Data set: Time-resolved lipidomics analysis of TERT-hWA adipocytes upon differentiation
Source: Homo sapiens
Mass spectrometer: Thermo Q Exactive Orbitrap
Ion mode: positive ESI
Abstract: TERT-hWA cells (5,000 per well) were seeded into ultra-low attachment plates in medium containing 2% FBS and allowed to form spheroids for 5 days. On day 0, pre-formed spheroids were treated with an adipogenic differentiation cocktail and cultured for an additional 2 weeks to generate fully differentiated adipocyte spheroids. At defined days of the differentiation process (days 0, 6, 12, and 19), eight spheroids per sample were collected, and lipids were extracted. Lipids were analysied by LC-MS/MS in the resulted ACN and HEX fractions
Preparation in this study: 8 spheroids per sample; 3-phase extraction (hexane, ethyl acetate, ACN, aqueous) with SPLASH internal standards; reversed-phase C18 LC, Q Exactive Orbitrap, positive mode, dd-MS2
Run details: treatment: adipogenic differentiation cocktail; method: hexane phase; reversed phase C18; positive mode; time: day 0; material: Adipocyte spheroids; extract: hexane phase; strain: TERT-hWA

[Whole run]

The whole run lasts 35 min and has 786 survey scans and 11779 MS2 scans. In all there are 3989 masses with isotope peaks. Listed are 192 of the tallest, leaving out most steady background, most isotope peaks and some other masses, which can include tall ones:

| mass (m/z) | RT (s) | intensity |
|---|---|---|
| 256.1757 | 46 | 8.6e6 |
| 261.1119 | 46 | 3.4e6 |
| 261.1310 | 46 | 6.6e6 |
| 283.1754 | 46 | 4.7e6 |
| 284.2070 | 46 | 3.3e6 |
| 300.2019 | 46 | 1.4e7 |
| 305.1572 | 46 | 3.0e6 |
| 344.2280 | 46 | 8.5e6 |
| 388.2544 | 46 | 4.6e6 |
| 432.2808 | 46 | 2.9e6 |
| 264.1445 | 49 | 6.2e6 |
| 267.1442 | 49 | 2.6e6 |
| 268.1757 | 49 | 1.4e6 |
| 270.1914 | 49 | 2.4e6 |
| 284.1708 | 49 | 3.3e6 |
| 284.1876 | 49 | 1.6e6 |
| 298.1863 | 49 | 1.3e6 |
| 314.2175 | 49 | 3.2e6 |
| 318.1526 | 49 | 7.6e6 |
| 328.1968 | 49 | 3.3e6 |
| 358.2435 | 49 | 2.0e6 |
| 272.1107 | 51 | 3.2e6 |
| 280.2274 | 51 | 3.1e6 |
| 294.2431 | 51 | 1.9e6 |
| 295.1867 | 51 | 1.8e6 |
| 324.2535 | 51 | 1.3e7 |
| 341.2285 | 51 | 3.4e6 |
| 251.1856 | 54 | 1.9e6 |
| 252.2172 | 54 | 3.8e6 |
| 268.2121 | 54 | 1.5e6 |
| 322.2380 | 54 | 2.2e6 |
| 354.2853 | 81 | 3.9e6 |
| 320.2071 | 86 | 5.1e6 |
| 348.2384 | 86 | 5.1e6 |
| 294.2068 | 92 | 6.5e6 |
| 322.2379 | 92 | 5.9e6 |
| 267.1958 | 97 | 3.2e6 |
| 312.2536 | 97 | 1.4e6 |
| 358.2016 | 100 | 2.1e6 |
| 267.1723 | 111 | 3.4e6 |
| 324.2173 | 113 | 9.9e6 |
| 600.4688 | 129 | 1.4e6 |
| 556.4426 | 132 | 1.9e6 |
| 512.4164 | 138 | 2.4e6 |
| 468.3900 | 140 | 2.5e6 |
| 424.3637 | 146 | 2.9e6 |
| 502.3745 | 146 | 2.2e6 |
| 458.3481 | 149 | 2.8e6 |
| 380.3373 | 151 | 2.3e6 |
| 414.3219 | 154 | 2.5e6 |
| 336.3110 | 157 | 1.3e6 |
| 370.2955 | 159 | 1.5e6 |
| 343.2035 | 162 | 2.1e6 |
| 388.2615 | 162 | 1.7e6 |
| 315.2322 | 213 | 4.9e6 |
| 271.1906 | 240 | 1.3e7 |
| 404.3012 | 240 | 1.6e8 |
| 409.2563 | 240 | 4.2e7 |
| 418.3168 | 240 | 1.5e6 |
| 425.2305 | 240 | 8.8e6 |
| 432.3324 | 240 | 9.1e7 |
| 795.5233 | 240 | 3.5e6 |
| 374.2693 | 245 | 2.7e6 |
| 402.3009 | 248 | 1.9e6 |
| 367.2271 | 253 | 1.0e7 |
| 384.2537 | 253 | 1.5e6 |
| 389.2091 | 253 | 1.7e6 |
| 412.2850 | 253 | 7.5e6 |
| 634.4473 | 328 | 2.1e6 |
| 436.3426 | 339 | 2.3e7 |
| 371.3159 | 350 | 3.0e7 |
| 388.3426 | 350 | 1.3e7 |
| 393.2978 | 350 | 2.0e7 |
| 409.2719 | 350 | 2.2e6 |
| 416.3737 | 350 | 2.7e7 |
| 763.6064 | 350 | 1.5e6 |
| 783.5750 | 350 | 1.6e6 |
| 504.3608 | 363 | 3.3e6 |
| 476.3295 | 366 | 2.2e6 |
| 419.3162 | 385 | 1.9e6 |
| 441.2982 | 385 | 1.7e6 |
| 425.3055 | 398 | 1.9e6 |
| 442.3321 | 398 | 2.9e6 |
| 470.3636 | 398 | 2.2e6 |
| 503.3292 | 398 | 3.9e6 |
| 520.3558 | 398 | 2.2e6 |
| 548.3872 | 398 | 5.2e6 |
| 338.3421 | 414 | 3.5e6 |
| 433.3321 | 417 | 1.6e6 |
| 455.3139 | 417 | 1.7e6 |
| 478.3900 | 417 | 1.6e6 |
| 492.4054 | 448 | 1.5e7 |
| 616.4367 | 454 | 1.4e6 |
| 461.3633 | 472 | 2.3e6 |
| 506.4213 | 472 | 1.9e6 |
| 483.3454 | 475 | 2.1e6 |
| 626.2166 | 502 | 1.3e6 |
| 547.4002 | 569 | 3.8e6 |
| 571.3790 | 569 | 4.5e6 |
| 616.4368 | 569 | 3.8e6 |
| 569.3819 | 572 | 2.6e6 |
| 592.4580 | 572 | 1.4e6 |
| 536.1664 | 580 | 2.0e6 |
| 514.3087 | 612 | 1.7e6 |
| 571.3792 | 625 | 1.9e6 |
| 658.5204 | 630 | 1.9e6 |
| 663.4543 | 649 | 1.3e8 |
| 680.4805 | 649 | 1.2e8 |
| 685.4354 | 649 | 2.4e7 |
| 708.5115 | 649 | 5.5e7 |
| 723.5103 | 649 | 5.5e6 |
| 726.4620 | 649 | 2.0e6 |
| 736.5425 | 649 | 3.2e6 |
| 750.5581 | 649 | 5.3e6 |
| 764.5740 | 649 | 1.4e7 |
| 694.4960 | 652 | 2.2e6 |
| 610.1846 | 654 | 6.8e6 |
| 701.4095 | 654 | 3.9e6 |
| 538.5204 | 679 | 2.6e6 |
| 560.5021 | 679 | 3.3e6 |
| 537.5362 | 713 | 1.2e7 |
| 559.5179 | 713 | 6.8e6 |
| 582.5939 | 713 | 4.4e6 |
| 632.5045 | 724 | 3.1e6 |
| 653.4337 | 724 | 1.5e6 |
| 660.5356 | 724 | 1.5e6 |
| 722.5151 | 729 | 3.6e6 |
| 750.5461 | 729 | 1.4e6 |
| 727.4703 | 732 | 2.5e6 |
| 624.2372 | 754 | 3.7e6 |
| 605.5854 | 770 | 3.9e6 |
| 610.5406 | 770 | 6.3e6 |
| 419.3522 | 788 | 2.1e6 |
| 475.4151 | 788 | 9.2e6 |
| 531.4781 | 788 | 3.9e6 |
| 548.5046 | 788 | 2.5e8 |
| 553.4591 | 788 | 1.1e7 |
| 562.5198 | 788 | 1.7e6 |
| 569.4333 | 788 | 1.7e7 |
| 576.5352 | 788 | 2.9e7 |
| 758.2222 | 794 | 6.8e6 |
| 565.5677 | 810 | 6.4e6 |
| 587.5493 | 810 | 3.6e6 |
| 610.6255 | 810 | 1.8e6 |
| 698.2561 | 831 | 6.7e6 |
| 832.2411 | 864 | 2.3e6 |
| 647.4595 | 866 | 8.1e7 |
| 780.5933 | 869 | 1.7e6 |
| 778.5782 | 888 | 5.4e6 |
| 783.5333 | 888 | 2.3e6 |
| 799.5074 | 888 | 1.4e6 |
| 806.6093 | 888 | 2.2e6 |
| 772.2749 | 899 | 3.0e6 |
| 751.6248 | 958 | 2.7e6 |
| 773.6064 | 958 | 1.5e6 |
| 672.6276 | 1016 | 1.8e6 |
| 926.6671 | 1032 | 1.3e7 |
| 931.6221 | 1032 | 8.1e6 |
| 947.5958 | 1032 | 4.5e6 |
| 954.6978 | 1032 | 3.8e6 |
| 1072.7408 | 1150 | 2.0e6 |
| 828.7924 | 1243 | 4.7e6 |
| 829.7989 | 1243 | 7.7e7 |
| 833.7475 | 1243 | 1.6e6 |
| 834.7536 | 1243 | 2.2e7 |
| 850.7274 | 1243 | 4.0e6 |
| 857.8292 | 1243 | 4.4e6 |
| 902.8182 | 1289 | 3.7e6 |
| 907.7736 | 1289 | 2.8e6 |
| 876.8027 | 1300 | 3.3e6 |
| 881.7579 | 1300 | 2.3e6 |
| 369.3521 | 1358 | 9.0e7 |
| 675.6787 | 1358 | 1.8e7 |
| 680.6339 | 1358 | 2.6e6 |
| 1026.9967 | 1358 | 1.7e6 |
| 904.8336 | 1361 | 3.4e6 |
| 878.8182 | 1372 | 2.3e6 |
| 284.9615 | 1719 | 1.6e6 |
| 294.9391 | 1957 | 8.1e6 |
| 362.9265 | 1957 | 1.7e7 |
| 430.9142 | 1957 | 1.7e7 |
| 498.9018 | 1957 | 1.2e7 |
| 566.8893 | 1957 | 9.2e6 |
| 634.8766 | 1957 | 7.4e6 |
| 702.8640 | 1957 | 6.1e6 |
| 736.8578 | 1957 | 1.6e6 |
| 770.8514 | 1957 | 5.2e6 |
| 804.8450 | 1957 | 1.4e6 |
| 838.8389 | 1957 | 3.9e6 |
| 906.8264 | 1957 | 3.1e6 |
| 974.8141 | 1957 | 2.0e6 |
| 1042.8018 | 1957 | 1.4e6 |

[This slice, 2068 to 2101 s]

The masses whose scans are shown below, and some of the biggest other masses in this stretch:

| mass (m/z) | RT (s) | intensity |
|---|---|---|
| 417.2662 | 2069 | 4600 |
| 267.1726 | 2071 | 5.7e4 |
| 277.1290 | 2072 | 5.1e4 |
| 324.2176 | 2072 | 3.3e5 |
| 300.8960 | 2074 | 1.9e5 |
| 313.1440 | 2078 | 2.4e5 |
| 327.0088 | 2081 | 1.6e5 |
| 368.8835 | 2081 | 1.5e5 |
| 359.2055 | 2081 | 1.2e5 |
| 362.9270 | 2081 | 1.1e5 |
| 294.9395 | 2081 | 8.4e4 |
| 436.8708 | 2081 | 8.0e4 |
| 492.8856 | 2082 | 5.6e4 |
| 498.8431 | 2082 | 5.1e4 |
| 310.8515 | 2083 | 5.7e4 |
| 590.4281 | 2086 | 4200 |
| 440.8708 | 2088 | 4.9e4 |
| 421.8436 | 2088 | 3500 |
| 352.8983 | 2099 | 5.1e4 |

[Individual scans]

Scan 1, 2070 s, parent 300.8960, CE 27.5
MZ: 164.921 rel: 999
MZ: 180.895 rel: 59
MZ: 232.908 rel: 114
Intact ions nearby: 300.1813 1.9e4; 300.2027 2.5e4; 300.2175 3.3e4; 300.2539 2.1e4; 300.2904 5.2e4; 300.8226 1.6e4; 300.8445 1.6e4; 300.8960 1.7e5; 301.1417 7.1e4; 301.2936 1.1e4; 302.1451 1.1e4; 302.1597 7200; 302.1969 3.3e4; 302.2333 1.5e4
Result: Likely inorganic or metal-containing ion. Confidence 0.80.

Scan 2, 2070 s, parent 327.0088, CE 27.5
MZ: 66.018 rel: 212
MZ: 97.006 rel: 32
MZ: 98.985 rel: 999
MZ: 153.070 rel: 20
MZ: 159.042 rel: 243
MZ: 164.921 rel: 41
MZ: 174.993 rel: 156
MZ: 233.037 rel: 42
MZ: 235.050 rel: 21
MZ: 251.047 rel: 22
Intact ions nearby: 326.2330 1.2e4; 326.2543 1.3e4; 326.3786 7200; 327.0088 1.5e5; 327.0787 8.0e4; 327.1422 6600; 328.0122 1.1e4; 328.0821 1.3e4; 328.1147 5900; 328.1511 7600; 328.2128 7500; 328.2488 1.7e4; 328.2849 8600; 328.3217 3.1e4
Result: Tentative composition C9H19Cl3O4P+.

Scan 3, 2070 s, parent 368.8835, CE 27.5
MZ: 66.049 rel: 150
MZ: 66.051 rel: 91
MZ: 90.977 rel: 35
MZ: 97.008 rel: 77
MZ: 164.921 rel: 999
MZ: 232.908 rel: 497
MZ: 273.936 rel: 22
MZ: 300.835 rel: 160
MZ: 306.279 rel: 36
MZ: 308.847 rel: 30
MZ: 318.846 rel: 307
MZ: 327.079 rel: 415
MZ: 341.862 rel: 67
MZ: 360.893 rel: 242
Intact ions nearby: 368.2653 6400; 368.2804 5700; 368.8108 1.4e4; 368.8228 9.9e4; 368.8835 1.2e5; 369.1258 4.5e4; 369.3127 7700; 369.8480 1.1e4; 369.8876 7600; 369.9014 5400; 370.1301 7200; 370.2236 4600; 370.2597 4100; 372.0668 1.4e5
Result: Likely inorganic or metal-containing ion. Confidence 0.80. The spectrum may be mixed.

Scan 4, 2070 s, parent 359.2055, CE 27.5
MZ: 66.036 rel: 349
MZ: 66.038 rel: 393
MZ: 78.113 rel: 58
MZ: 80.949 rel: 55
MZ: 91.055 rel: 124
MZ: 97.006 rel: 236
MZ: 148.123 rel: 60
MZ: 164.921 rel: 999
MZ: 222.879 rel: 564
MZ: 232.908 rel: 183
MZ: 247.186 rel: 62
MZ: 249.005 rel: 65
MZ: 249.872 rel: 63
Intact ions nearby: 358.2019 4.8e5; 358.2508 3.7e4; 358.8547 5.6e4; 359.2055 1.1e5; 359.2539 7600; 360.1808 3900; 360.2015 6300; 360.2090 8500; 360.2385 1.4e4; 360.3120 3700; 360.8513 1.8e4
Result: Tentative composition C21H28NO4+. The selected precursor is its M+1 isotope peak.

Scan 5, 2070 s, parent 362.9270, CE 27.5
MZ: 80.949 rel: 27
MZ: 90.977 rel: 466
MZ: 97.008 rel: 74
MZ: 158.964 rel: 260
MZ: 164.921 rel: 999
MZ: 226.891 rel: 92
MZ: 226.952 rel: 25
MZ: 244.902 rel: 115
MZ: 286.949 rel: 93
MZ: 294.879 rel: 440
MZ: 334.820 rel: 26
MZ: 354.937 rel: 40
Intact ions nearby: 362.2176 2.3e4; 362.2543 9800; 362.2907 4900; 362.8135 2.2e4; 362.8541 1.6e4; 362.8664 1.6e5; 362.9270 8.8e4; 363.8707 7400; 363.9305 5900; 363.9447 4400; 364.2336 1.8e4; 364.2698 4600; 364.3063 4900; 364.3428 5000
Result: Likely salt cluster ion. Confidence 0.80. The spectrum may be mixed.

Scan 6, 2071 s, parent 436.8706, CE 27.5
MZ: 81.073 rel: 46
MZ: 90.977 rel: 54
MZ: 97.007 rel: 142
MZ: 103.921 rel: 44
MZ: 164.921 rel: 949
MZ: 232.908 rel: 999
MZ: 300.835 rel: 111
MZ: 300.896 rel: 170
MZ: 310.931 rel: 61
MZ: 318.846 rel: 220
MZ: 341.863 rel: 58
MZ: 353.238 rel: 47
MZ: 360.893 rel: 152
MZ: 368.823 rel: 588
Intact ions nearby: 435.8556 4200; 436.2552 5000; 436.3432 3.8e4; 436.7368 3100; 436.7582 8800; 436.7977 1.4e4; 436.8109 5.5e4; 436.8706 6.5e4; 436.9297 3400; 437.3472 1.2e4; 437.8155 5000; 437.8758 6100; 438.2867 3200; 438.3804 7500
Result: Likely inorganic or metal-containing ion. Confidence 0.80. The spectrum may be mixed.

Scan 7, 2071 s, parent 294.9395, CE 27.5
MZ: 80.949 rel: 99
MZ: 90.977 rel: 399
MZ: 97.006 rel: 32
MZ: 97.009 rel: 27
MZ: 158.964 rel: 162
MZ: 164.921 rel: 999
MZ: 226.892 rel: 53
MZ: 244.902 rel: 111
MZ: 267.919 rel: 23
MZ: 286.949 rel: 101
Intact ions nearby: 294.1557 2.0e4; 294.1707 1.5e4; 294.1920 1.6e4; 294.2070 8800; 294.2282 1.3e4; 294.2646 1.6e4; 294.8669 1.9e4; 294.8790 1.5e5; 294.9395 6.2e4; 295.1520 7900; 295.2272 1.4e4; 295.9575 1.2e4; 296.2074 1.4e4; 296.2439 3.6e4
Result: Likely salt cluster ion. A better scan would help confirm this. Confidence 0.78. The spectrum may be mixed.

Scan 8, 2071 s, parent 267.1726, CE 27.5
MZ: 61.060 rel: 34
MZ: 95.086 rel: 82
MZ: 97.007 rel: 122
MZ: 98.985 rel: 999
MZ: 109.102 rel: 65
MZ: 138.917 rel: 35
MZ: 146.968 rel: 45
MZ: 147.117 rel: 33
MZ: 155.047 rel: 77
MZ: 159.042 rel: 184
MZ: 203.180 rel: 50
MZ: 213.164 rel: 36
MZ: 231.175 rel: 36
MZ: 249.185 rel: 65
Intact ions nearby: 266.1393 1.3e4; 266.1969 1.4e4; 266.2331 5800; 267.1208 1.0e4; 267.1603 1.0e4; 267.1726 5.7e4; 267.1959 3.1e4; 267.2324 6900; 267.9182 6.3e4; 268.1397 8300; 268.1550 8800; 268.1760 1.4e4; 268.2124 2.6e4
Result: [M+H]+ of C12H27O4P; probably Tributyl phosphate, CCCCOP(=O)(OCCCC)OCCCC or a near isomer. Confidence 0.72. The spectrum may be mixed.
Peaks: 155.047 C4H12O4P+; 109.102 C8H13+; 98.985 H4O4P+; 95.086 C7H11+
Candidates for C12H27O4P [M+H]+, with the chance of each: 0.39 Tributyl phosphate, CCCCOP(=O)(OCCCC)OCCCC; 0.04 Triisobutyl phosphate, CC(C)COP(=O)(OCC(C)C)OCC(C)C; 0.57 other

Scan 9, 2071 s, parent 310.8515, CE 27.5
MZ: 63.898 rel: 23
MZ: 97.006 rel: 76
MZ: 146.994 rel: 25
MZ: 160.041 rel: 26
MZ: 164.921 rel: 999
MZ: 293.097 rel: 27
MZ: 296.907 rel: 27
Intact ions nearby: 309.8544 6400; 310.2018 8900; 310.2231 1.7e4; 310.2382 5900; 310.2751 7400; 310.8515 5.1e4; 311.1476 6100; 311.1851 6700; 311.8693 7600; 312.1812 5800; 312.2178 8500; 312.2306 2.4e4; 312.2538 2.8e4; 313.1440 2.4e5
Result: Likely inorganic or metal-containing ion. A better scan would help confirm this. Confidence 0.78.

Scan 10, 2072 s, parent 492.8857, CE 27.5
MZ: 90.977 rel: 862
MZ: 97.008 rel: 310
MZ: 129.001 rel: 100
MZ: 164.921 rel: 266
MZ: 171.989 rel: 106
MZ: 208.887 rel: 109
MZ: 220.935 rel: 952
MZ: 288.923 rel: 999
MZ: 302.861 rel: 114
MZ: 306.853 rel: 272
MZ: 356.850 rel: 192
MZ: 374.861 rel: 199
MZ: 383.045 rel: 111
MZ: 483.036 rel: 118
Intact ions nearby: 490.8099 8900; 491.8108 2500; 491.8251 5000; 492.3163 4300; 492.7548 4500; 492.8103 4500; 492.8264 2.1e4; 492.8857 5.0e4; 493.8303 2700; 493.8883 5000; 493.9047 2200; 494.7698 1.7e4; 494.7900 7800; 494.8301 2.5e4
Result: Likely inorganic or metal-containing ion. Confidence 0.80.

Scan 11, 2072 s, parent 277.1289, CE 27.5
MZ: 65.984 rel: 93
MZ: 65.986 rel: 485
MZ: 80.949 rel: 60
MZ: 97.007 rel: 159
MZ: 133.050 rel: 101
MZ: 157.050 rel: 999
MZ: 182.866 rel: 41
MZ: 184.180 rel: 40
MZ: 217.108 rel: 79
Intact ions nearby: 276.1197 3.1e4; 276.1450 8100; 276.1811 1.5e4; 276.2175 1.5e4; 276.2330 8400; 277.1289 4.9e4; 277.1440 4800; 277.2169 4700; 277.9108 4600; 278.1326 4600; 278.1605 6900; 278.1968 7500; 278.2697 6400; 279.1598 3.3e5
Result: [M+H]+ of C12H20O7, probably Triethyl citrate, CCOC(=O)CC(O)(CC(=O)OCC)C(=O)OCC. A better scan would help confirm this. Confidence 0.82.
Peaks: 217.108 C10H17O5+ loss of C2H4O2; 157.050 C7H9O4+; 133.050 C5H9O4+
Candidates for C12H20O7 [M+H]+, with the chance of each: 0.82 Triethyl citrate, CCOC(=O)CC(O)(CC(=O)OCC)C(=O)OCC; 0.18 other

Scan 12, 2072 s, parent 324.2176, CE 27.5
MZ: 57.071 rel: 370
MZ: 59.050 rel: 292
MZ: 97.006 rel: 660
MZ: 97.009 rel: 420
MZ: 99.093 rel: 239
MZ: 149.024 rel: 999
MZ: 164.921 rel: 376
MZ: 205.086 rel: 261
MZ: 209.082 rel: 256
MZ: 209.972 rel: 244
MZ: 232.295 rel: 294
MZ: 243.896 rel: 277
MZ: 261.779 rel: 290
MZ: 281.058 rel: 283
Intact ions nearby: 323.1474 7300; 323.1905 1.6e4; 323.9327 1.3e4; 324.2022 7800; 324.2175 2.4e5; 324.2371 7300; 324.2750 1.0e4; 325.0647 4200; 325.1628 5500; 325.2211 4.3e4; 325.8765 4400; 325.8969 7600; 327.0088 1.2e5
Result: Tentative composition C18H30NO4+. Some main peaks are unassigned, so the spectrum may be mixed.

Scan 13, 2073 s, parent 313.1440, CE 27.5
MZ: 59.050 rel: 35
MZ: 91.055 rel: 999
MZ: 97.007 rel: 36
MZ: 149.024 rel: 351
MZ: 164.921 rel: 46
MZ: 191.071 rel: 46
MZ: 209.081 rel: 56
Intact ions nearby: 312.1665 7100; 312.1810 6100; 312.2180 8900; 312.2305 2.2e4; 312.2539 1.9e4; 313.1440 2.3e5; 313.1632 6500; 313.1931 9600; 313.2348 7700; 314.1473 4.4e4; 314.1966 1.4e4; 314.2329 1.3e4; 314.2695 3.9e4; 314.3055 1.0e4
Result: [M+H]+ of C19H20O4; probably Benzyl butyl phthalate, CCCCOC(=O)c1ccccc1C(=O)OCc1ccccc1 or a near isomer. Confidence 0.82.
Peaks: 209.081 C11H13O4+; 191.071 C11H11O3+; 149.024 C8H5O3+; 91.055 C7H7+

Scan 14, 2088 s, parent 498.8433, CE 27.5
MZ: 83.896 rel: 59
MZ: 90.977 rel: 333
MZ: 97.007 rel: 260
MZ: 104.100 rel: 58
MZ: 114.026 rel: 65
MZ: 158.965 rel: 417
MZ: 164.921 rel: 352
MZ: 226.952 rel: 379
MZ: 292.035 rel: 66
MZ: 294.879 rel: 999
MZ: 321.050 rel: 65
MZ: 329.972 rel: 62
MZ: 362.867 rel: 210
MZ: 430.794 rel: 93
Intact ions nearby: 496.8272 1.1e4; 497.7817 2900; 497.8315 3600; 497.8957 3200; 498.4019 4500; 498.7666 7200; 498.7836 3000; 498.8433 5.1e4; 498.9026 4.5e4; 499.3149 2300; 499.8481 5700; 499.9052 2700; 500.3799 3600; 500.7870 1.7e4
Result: Likely inorganic or metal-containing ion. Confidence 0.80. The spectrum may be mixed.

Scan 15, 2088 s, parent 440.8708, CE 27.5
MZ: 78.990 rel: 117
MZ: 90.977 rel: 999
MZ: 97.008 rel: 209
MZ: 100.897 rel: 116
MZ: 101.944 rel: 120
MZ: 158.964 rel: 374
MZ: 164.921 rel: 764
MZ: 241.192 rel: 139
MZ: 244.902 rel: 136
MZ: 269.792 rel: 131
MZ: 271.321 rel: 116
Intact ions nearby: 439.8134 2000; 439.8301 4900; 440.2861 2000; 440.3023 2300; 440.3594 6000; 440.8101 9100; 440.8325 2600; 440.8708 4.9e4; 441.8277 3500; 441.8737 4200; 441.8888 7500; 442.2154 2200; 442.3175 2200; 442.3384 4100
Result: Likely inorganic or metal-containing ion. Confidence 0.80.

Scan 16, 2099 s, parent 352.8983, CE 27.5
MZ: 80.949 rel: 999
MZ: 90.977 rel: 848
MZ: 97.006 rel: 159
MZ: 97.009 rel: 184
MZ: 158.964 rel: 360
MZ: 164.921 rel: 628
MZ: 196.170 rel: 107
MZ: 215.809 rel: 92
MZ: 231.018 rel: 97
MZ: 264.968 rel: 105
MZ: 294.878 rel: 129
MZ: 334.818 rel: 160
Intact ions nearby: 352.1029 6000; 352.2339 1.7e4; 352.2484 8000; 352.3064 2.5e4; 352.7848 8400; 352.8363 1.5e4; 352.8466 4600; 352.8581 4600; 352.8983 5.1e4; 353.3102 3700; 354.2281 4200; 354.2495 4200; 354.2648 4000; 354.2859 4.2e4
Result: Likely inorganic or metal-containing ion. Confidence 0.80. The spectrum may be mixed.

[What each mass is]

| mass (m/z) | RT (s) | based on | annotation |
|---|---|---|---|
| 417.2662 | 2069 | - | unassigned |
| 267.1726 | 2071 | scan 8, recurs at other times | likely Tributyl phosphate or an isomer, C12H27O4P [M+H]+ (the spectrum may be mixed), usually a lab contaminant (perhaps background, or a peak's tail) |
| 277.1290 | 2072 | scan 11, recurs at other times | likely Triethyl citrate, C12H20O7 [M+H]+, usually a lab contaminant (perhaps background, or a peak's tail) |
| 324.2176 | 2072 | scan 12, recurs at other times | tentatively C18H30NO4+ (the spectrum may be mixed) (perhaps background, or a peak's tail) |
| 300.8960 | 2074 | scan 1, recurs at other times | probably an inorganic or metal-containing ion (perhaps background, or a peak's tail) |
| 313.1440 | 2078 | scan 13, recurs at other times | likely Benzyl butyl phthalate or an isomer, C19H20O4 [M+H]+, usually a lab contaminant (perhaps background, or a peak's tail) |
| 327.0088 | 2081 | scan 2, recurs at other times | tentatively C9H19Cl3O4P+ (perhaps background, or a peak's tail) |
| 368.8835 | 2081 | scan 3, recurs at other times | probably an inorganic or metal-containing ion (perhaps background, or a peak's tail) |
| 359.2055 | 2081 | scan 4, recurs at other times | perhaps an isotope peak of C21H28NO4+ (perhaps background, or a peak's tail) |
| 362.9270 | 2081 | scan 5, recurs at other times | probably a salt cluster ion (perhaps background, or a peak's tail) |
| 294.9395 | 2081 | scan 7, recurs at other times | probably a salt cluster ion (perhaps background, or a peak's tail) |
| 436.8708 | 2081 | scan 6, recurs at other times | probably an inorganic or metal-containing ion (perhaps background, or a peak's tail) |
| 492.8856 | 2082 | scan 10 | probably an inorganic or metal-containing ion |
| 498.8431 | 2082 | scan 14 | probably an inorganic or metal-containing ion |
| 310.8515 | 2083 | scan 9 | probably an inorganic or metal-containing ion |
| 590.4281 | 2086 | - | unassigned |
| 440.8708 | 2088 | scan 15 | probably an inorganic or metal-containing ion |
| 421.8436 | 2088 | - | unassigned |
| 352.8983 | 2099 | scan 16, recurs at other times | probably an inorganic or metal-containing ion (perhaps background, or a peak's tail) |